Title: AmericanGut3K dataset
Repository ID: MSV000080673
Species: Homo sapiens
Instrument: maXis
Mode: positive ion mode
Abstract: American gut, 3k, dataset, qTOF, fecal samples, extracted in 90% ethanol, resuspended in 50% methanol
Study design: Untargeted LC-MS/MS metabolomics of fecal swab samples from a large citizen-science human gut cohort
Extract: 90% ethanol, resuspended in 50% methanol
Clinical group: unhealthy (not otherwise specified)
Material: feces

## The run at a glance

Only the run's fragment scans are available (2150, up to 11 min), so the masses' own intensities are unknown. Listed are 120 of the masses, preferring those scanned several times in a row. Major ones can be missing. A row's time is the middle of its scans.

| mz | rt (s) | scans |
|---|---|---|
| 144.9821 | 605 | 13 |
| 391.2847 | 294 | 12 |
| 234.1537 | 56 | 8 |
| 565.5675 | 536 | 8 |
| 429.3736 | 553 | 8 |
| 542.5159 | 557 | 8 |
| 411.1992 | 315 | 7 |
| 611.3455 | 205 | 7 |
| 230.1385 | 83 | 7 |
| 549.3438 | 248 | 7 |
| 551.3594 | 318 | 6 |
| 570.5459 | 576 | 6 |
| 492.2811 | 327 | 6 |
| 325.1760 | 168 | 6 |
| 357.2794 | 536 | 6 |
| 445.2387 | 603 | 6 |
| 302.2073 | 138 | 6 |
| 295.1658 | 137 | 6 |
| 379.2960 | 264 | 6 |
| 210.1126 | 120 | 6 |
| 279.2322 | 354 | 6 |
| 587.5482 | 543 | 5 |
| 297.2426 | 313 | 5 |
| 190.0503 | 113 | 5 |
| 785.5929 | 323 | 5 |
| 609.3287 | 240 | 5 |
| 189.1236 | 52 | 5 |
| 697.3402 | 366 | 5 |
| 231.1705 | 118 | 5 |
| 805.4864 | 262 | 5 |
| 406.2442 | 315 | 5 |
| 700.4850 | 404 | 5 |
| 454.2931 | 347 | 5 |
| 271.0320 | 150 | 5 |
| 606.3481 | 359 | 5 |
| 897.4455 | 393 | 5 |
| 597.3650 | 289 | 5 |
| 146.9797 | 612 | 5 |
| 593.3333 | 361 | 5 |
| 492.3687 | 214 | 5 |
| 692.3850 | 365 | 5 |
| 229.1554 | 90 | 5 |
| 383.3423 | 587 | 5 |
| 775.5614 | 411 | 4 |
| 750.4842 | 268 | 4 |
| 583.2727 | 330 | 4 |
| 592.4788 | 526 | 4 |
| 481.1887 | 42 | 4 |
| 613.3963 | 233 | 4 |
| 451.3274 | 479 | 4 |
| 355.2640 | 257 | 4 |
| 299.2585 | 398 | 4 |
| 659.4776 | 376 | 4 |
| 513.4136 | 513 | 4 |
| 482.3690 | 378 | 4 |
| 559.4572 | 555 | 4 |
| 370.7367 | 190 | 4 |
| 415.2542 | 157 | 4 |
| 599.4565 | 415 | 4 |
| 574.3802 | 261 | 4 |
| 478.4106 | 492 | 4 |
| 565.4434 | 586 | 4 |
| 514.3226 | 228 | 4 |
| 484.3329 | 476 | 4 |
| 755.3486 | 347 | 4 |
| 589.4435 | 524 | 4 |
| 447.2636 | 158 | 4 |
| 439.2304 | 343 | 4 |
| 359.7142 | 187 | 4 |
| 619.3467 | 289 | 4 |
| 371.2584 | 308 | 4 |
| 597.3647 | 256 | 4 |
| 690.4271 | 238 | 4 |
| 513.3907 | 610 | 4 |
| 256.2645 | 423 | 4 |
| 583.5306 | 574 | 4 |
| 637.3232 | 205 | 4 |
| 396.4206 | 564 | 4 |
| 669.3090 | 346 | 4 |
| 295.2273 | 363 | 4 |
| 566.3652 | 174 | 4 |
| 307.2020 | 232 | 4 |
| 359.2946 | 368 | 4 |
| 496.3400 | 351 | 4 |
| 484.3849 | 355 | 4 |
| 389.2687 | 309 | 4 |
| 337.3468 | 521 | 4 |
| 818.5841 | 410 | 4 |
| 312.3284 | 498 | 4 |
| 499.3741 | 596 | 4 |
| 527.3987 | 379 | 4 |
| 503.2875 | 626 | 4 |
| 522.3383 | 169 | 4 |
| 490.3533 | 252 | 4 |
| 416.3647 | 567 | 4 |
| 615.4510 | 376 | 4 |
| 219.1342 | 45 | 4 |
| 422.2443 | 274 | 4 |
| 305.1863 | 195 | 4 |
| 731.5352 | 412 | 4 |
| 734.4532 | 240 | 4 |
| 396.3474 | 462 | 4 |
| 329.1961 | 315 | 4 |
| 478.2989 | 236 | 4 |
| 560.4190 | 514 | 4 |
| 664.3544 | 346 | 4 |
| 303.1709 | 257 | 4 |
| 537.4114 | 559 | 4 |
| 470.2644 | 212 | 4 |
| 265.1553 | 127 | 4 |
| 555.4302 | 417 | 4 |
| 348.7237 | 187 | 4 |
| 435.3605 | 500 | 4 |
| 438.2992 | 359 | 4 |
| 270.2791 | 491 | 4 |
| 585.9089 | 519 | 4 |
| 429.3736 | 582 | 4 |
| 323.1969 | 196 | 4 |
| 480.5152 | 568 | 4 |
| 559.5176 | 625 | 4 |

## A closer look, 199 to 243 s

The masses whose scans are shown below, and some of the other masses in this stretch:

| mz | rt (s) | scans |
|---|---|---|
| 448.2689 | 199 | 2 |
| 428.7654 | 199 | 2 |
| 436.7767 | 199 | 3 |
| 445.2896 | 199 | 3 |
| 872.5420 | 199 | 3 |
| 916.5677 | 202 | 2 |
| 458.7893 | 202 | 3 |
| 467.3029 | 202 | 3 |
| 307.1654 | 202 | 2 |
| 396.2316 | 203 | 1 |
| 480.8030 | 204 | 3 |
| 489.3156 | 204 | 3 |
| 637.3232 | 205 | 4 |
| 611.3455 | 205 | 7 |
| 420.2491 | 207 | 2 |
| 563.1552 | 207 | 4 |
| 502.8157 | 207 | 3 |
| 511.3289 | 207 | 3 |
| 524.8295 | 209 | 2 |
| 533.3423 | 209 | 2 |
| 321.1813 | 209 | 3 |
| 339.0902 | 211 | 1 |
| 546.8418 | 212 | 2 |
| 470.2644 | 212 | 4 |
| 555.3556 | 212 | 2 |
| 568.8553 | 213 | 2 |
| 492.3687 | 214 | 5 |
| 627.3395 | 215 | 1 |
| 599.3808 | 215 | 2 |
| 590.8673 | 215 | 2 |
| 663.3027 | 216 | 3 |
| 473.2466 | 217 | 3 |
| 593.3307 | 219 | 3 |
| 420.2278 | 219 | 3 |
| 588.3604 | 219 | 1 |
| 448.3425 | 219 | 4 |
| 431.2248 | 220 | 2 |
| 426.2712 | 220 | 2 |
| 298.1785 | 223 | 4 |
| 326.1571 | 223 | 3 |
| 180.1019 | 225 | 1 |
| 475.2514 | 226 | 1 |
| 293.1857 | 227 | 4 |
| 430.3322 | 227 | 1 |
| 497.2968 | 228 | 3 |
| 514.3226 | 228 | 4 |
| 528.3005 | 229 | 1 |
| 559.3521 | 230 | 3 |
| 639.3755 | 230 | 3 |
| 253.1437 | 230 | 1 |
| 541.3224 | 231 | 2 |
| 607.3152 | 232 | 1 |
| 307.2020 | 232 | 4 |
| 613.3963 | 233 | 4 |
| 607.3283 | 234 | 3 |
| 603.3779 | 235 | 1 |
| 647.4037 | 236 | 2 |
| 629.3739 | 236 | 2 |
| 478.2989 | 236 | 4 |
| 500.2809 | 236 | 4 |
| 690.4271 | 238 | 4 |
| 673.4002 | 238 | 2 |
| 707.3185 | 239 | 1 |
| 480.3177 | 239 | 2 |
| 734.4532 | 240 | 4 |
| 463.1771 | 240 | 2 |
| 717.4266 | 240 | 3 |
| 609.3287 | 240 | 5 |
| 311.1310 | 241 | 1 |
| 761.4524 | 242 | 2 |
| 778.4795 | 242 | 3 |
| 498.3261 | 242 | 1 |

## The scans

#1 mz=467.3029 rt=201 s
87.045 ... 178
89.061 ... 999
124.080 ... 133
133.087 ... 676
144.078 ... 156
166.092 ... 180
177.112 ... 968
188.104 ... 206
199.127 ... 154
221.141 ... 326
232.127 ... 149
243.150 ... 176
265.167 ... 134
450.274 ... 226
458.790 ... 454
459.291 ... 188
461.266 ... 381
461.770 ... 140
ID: Ion formula probably C26H43O7+. This scan alone may not settle the call.

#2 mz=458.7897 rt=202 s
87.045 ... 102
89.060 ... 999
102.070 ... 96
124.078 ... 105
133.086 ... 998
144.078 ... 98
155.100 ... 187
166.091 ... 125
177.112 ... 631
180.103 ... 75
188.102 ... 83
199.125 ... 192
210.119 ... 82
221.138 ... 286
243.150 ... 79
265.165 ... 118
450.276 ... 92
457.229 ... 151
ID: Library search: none. No confident formula. Low-mass fragments fit 89.060 C4H9O2+, 87.045 C4H7O2+.

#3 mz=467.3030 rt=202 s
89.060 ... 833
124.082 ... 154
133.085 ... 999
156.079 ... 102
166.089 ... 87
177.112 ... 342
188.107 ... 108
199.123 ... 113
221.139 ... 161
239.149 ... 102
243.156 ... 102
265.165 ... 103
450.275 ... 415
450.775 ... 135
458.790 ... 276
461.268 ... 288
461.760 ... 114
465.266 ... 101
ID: Ion formula probably C26H43O7+. This scan alone may not settle the call.
Assigned peaks: 239.149 C10H23O6+; 265.165 C12H25O6+

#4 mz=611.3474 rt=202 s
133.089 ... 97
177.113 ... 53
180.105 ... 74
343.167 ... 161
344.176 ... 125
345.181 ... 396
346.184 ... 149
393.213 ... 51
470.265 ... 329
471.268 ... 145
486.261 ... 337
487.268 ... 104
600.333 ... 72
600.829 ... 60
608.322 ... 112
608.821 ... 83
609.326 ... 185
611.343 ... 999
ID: Ion formula probably C33H47N4O7+. This scan alone may not settle the call.
Assigned peaks: 133.089 C9H11N+•; 343.167 C19H23N2O4+; 344.176 C22H22N3O+; 345.181 C19H25N2O4+; 393.213 C19H29N4O5+; 470.265 C26H36N3O5+; 486.261 C26H36N3O6+; 487.268 C26H37N3O6+•; 611.343 C33H47N4O7+ precursor

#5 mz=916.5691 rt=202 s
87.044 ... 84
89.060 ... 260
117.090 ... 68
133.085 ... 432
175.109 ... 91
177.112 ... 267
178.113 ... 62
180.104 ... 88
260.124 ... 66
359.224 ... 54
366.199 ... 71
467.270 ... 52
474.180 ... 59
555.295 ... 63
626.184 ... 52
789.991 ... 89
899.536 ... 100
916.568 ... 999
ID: Ion formula probably C40H86NO21+. This scan alone may not settle the call.

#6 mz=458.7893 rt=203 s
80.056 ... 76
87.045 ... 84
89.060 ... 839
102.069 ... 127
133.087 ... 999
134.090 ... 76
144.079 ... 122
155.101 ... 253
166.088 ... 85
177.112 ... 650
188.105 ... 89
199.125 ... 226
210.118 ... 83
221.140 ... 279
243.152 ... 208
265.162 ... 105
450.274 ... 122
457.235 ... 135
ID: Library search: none. No confident formula. Low-mass fragments fit 133.087 C6H13O3+, 89.060 C4H9O2+.

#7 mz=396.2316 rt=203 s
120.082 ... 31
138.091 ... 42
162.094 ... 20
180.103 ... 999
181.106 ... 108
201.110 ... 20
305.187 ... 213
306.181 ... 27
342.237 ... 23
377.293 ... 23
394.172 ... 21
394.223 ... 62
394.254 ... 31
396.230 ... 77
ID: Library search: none. Candidate ion formulas, none certain: C20H34N3O3S+ 0.28.

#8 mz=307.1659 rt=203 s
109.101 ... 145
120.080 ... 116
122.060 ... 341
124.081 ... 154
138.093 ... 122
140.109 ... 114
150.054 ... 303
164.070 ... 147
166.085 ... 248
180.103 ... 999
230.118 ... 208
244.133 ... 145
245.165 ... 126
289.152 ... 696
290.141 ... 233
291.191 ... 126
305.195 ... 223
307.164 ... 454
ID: Ion formula probably C16H23N2O4+.
Assigned peaks: 109.101 C8H13+; 122.060 C7H8NO+; 164.070 C9H10NO2+; 180.103 C10H14NO2+; 230.118 C14H16NO2+; 244.133 C15H18NO2+; 245.165 C15H21N2O+; 290.141 C16H20NO4+; 307.164 C16H23N2O4+ precursor

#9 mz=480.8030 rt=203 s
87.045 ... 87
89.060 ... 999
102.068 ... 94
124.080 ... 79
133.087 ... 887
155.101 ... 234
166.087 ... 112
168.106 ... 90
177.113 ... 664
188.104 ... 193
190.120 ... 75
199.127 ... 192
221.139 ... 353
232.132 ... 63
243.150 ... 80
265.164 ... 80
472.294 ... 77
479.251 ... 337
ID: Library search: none. No confident formula. Low-mass fragments fit 133.087 C6H13O3+, 89.060 C4H9O2+, 87.045 C4H7O2+.

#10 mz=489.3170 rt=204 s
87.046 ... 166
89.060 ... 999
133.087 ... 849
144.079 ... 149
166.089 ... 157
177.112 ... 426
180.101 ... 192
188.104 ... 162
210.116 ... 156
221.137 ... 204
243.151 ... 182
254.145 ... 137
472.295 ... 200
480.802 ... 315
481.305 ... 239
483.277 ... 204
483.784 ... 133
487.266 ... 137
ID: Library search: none. No confident formula. Low-mass fragments fit 133.087 C6H13O3+, 89.060 C4H9O2+.

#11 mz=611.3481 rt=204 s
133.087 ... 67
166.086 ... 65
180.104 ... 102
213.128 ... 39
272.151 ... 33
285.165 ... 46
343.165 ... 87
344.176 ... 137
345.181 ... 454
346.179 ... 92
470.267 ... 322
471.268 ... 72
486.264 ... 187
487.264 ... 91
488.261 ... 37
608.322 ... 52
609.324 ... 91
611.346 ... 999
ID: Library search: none. No confident formula. Low-mass fragments fit 133.087 C6H13O3+.

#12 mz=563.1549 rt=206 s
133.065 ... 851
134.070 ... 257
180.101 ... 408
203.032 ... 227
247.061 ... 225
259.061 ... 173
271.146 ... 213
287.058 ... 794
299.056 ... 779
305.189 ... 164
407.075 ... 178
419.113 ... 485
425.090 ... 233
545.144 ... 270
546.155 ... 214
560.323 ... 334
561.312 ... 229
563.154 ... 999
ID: Ion formula probably C30H27O11+.
Assigned peaks: 133.065 C9H9O+; 247.061 C13H11O5+; 259.061 C14H11O5+; 299.056 C16H11O6+; 407.075 C22H15O8+; 419.113 C24H19O7+; 425.090 C22H17O9+; 545.144 C30H25O10+; 546.155 C30H26O10+•; 563.154 C30H27O11+ precursor

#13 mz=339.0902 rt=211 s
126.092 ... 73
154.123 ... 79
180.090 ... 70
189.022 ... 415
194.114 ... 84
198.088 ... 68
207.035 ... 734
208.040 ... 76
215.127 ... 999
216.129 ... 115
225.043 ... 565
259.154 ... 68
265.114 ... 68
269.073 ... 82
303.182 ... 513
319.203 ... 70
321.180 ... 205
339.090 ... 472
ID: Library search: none. No confident formula. Low-mass fragments fit 126.092 C7H12NO+.

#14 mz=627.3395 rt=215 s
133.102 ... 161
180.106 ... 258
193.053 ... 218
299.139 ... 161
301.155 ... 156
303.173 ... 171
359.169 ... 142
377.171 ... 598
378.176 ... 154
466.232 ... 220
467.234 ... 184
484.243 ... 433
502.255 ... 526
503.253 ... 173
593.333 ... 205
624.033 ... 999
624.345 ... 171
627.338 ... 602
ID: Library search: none. No confident formula. Low-mass fragments fit 133.102 C10H13+.

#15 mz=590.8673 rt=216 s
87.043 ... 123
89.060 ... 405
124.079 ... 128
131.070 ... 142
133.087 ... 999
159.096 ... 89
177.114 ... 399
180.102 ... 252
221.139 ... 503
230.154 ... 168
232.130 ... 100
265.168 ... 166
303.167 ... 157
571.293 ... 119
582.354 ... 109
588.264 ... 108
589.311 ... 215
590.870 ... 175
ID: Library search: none. No confident formula. Low-mass fragments fit 133.087 C6H13O3+, 89.060 C4H9O2+.

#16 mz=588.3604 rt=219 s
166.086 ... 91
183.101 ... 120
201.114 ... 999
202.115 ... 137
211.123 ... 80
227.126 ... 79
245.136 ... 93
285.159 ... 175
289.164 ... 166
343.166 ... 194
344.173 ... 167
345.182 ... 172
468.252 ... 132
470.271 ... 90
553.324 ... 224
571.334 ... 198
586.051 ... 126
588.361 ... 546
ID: Ion formula C26H54NO13+; adduct and structure open. This scan alone may not settle the call.

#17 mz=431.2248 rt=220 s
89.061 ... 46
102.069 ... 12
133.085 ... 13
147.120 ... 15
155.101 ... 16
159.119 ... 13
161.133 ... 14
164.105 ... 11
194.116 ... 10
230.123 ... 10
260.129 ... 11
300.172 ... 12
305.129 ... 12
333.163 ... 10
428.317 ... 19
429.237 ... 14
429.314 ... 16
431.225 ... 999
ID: Ion formula C19H36NaO9+; adduct and structure open. Another ion of the same compound would help confirm this.

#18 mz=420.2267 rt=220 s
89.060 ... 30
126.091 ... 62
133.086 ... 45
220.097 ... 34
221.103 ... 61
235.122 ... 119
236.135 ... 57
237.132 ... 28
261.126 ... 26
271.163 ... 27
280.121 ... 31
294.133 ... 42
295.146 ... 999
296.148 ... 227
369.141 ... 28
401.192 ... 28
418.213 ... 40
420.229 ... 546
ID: Ion formula probably C25H30N3O3+.
Assigned peaks: 126.091 C7H12NO+; 235.122 C16H15N2+; 295.146 C18H19N2O2+; 420.229 C25H30N3O3+ precursor

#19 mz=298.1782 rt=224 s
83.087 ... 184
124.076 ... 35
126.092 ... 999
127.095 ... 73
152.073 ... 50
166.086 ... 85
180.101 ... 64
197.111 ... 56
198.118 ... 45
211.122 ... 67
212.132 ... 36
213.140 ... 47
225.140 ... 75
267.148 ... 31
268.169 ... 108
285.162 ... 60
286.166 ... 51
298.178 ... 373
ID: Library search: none. No confident formula. Losses from the precursor: CH2O to 268.169. Low-mass fragments fit 126.092 C7H12NO+, 83.087 C6H11+.

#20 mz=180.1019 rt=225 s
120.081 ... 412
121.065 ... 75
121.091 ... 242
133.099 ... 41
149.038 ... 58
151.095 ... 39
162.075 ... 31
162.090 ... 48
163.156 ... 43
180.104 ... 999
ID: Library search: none. No confident formula. Losses from the precursor: C2H4O2 to 120.081. Low-mass fragments fit 121.065 C8H9O+, 120.081 C8H10N+.

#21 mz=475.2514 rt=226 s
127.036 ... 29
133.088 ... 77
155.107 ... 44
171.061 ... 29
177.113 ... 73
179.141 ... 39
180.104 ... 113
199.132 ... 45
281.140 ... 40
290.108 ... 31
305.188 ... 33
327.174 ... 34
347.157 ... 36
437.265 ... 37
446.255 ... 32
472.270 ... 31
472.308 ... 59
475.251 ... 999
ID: Ion formula probably C21H40NaO10+. Another ion of the same compound would help confirm this.

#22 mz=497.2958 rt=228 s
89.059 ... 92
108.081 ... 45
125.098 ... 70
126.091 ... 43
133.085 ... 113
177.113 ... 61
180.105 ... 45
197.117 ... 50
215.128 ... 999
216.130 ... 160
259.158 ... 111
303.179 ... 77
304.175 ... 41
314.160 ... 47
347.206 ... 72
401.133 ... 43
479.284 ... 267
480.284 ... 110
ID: Ion formula probably C23H45O11+. This scan alone may not settle the call.
Candidates for C23H44O11 [M+H]+, with the chance of each: C#CCOCCOCCOCCOCCOCCOCCOCCOCCOCCOCCO: 0.15; something else: 0.85
Assigned peaks: 89.059 C4H9O2+; 177.113 C8H17O4+; 197.117 C11H17O3+; 215.128 C11H19O4+; 347.206 C17H31O7+; 479.284 C23H43O10+

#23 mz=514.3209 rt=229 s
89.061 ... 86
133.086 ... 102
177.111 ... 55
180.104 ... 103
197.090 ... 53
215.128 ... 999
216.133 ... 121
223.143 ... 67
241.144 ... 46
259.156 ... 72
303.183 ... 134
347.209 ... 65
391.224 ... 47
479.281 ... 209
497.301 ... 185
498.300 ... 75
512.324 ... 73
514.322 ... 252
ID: Ion C23H48NO11+, likely [M+NH4]+ of C23H44O11; structure open. This scan alone may not settle the call.
Candidates for C23H44O11 [M+NH4]+, with the chance of each: O=C(O)CCCCCCCC(=O)OCCOCCOCCOCCOCCOCCOCCO (in silico): 0.12; O=C(CCCCCCCC(=O)OCCOCCOCCOCCO)OCCOCCOCCO (in silico): 0.05; something else: 0.83
Assigned peaks: 89.061 C4H9O2+; 133.086 C6H13O3+; 215.128 C11H19O4+; 241.144 C13H21O4+; 514.322 C23H48NO11+ precursor

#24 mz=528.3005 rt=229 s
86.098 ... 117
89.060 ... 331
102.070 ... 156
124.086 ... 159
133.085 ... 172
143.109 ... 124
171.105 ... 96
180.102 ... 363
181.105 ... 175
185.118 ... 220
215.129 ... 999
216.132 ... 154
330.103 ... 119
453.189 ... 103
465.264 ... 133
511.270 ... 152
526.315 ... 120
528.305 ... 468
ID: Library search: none. No confident formula. Low-mass fragments fit 124.086 C6H10N3+, 89.060 C4H9O2+.

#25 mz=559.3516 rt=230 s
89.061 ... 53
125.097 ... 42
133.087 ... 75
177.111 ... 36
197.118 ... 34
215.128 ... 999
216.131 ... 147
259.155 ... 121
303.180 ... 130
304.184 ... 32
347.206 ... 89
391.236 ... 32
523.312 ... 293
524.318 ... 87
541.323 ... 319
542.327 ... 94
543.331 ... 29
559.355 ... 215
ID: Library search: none. No confident formula. Low-mass fragments fit 133.087 C6H13O3+, 89.061 C4H9O2+.

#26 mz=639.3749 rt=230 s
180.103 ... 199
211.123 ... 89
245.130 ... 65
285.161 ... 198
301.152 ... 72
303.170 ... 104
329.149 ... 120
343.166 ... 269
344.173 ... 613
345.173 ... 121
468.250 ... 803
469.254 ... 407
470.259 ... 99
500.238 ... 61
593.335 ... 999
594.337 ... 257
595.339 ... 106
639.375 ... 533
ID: Ion C35H51N4O7+, likely [M+H]+ of C35H50N4O7; structure open. Likely class: Tetrapyrroles and derivatives.
Assigned peaks: 180.103 C10H14NO2+; 211.123 C14H15N2+; 285.161 C17H21N2O2+; 301.152 C12H21N4O5+; 303.170 C17H23N2O3+; 329.149 C18H21N2O4+; 343.166 C19H23N2O4+; 344.173 C19H24N2O4+•; 468.250 C26H34N3O5+; 593.335 C33H45N4O6+; 639.375 C35H51N4O7+ precursor

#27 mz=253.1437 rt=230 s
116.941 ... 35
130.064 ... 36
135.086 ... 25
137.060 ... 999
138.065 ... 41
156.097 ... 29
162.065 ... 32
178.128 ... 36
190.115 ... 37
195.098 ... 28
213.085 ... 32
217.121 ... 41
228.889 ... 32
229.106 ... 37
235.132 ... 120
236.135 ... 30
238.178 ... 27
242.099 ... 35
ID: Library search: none. Candidate ion formulas, none certain: C14H21O4+ 0.55. If right, neutral C14H20O4, [M+H]+. Under C14H21O4+: assigned product ions: 235.132 C14H19O3+, 137.060 C8H9O2+. Losses from the precursor: H2O to 235.132.

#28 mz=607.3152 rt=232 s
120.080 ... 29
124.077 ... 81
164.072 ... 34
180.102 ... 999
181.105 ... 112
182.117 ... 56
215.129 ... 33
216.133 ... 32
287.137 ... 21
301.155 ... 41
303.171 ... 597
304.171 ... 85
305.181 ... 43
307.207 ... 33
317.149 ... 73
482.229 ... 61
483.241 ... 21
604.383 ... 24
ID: Ion C33H43N4O7+, likely [M+H]+ of C33H42N4O7; structure open. Likely class: Tetrapyrroles and derivatives.
Assigned peaks: 124.077 C7H10NO+; 180.102 C10H14NO2+; 301.155 C17H21N2O3+; 303.171 C17H23N2O3+; 304.171 C21H22NO+; 482.229 C26H32N3O6+

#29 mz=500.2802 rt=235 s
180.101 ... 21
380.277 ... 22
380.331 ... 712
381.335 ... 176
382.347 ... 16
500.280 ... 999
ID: Ion formula probably C27H43NNaO4S+.
Candidates for C27H43NO4S [M+Na]+, with the chance of each: CC1CCC2C(C)C3C(CC4C5CC=C6CC(OS(=O)(=O)O)CCC6(C)C5CCC43C)N2C1 (in silico): 0.12; something else: 0.88
Assigned peaks: 380.331 C25H43NNa+; 500.280 C27H43NNaO4S+ precursor

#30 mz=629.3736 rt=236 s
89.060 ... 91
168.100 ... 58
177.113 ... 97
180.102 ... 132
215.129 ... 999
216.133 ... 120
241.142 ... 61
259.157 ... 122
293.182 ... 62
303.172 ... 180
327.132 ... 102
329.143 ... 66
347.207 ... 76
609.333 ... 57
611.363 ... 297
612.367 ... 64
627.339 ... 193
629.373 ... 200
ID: Ion C29H57O14+, likely [M+H]+ of C29H56O14; structure open. This scan alone may not settle the call.
Candidates for C29H56O14 [M+H]+, with the chance of each: C#CCOCCOCCOCCOCCOCCOCCOCCOCCOCCOCCOCCOCCOCCO: 0.35; something else: 0.65
Assigned peaks: 89.060 C4H9O2+; 177.113 C8H17O4+; 215.129 C11H19O4+; 347.207 C17H31O7+; 611.363 C29H55O13+; 629.373 C29H57O14+ precursor

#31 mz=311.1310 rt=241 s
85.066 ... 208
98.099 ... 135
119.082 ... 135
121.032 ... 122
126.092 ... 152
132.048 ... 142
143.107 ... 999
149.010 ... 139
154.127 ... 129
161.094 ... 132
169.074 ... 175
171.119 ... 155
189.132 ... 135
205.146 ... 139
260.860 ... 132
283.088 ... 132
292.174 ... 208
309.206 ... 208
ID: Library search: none. No confident formula. Low-mass fragments fit 143.107 C8H15O2+, 119.082 C4H11N2O2+, 85.066 C5H9O+.

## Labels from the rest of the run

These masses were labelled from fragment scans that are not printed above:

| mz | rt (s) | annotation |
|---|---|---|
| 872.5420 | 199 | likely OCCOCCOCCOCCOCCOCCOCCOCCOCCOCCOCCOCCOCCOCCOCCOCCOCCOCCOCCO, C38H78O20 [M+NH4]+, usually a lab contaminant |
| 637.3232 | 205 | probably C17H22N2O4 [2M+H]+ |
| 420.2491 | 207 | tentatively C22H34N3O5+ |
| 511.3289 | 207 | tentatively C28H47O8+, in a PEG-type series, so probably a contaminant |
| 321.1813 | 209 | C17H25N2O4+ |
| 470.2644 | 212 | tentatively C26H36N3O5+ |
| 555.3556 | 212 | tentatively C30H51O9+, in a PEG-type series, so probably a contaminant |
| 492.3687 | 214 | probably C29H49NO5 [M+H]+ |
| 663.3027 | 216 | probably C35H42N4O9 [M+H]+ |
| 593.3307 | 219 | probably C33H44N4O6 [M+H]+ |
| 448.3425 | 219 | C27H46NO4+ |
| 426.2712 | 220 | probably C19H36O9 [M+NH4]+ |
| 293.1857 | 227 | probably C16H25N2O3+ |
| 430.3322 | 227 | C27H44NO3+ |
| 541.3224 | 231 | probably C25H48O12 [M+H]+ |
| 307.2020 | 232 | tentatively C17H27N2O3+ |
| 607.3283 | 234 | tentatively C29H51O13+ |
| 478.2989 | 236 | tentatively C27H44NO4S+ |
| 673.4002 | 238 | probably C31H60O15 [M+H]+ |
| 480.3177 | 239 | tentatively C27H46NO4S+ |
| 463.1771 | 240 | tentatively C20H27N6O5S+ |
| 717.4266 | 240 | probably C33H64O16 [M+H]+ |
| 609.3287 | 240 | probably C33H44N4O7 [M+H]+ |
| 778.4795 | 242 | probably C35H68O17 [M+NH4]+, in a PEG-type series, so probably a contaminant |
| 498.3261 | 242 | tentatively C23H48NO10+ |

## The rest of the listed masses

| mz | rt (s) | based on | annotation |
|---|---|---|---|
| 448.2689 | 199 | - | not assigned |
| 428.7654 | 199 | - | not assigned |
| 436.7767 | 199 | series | probably an ethoxylated polymer, in a series with steps of C2H4O |
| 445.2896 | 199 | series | probably an ethoxylated polymer, in a series with steps of C2H4O |
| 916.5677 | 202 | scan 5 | tentatively C40H86NO21+ |
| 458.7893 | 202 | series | probably an ethoxylated polymer, in a series with steps of C2H4O |
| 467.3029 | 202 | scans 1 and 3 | tentatively C26H43O7+, in a PEG-type series, so probably a contaminant |
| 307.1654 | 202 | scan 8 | tentatively C16H23N2O4+ |
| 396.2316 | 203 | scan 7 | not assigned |
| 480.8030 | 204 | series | probably an ethoxylated polymer, in a series with steps of C2H4O |
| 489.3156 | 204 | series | probably an ethoxylated polymer, in a series with steps of C2H4O |
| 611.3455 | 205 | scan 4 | tentatively C33H47N4O7+ |
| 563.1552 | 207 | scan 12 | tentatively C30H27O11+ |
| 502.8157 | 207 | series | probably an ethoxylated polymer, in a series with steps of C2H4O |
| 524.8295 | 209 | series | probably an ethoxylated polymer, in a series with steps of C2H4O |
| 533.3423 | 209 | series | probably an ethoxylated polymer, in a series with steps of C2H4O |
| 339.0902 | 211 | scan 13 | not assigned |
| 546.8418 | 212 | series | probably an ethoxylated polymer, in a series with steps of C2H4O |
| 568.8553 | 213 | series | probably an ethoxylated polymer, in a series with steps of C2H4O |
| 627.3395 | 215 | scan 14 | not assigned |
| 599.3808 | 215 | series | probably an ethoxylated polymer, in a series with steps of C2H4O |
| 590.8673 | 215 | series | probably an ethoxylated polymer, in a series with steps of C2H4O |
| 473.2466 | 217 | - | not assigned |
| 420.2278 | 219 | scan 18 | tentatively C25H30N3O3+ |
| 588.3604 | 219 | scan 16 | probably C26H54NO13+ |
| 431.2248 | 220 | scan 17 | probably C19H36NaO9+ |
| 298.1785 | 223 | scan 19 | not assigned |
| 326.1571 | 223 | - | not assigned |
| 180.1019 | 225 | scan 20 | not assigned |
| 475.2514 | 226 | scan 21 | tentatively C21H40NaO10+ |
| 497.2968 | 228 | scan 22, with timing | probably [M+H]+ of the molecule that gives 514.3226 (C23H44O11) |
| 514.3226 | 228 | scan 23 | probably C23H44O11 [M+NH4]+ |
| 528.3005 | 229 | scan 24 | not assigned |
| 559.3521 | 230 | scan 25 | not assigned |
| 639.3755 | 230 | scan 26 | probably C35H50N4O7 [M+H]+ |
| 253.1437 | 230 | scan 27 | not assigned |
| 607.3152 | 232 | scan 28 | probably C33H42N4O7 [M+H]+ |
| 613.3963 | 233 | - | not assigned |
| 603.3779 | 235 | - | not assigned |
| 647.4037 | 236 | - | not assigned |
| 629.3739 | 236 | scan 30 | probably C29H56O14 [M+H]+ |
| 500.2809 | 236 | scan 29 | tentatively C27H43NNaO4S+ |
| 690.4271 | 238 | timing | probably [M+NH4]+ of the molecule that gives 673.4002 (C31H60O15) |
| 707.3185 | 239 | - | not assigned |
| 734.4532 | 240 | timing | probably [M+NH4]+ of the molecule that gives 717.4266 (C33H64O16) |
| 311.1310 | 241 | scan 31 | not assigned |
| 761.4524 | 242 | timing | probably [M+H]+ of the molecule that gives 778.4795 (C35H68O17), in a PEG-type series, so probably a contaminant |

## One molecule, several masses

- At 228 s, 2 masses probably come from one molecule, C23H44O11: 514.3226 [M+NH4]+ and 497.2968 [M+H]+.
- At 238 s, 2 masses probably come from one molecule, C31H60O15: 673.4002 [M+H]+ and 690.4271 [M+NH4]+.
- At 240 s, 2 masses probably come from one molecule, C33H64O16: 717.4266 [M+H]+ and 734.4532 [M+NH4]+.
- At 242 s, 2 masses probably come from one molecule, C35H68O17, in a PEG-type series, so probably a contaminant: 778.4795 [M+NH4]+ and 761.4524 [M+H]+.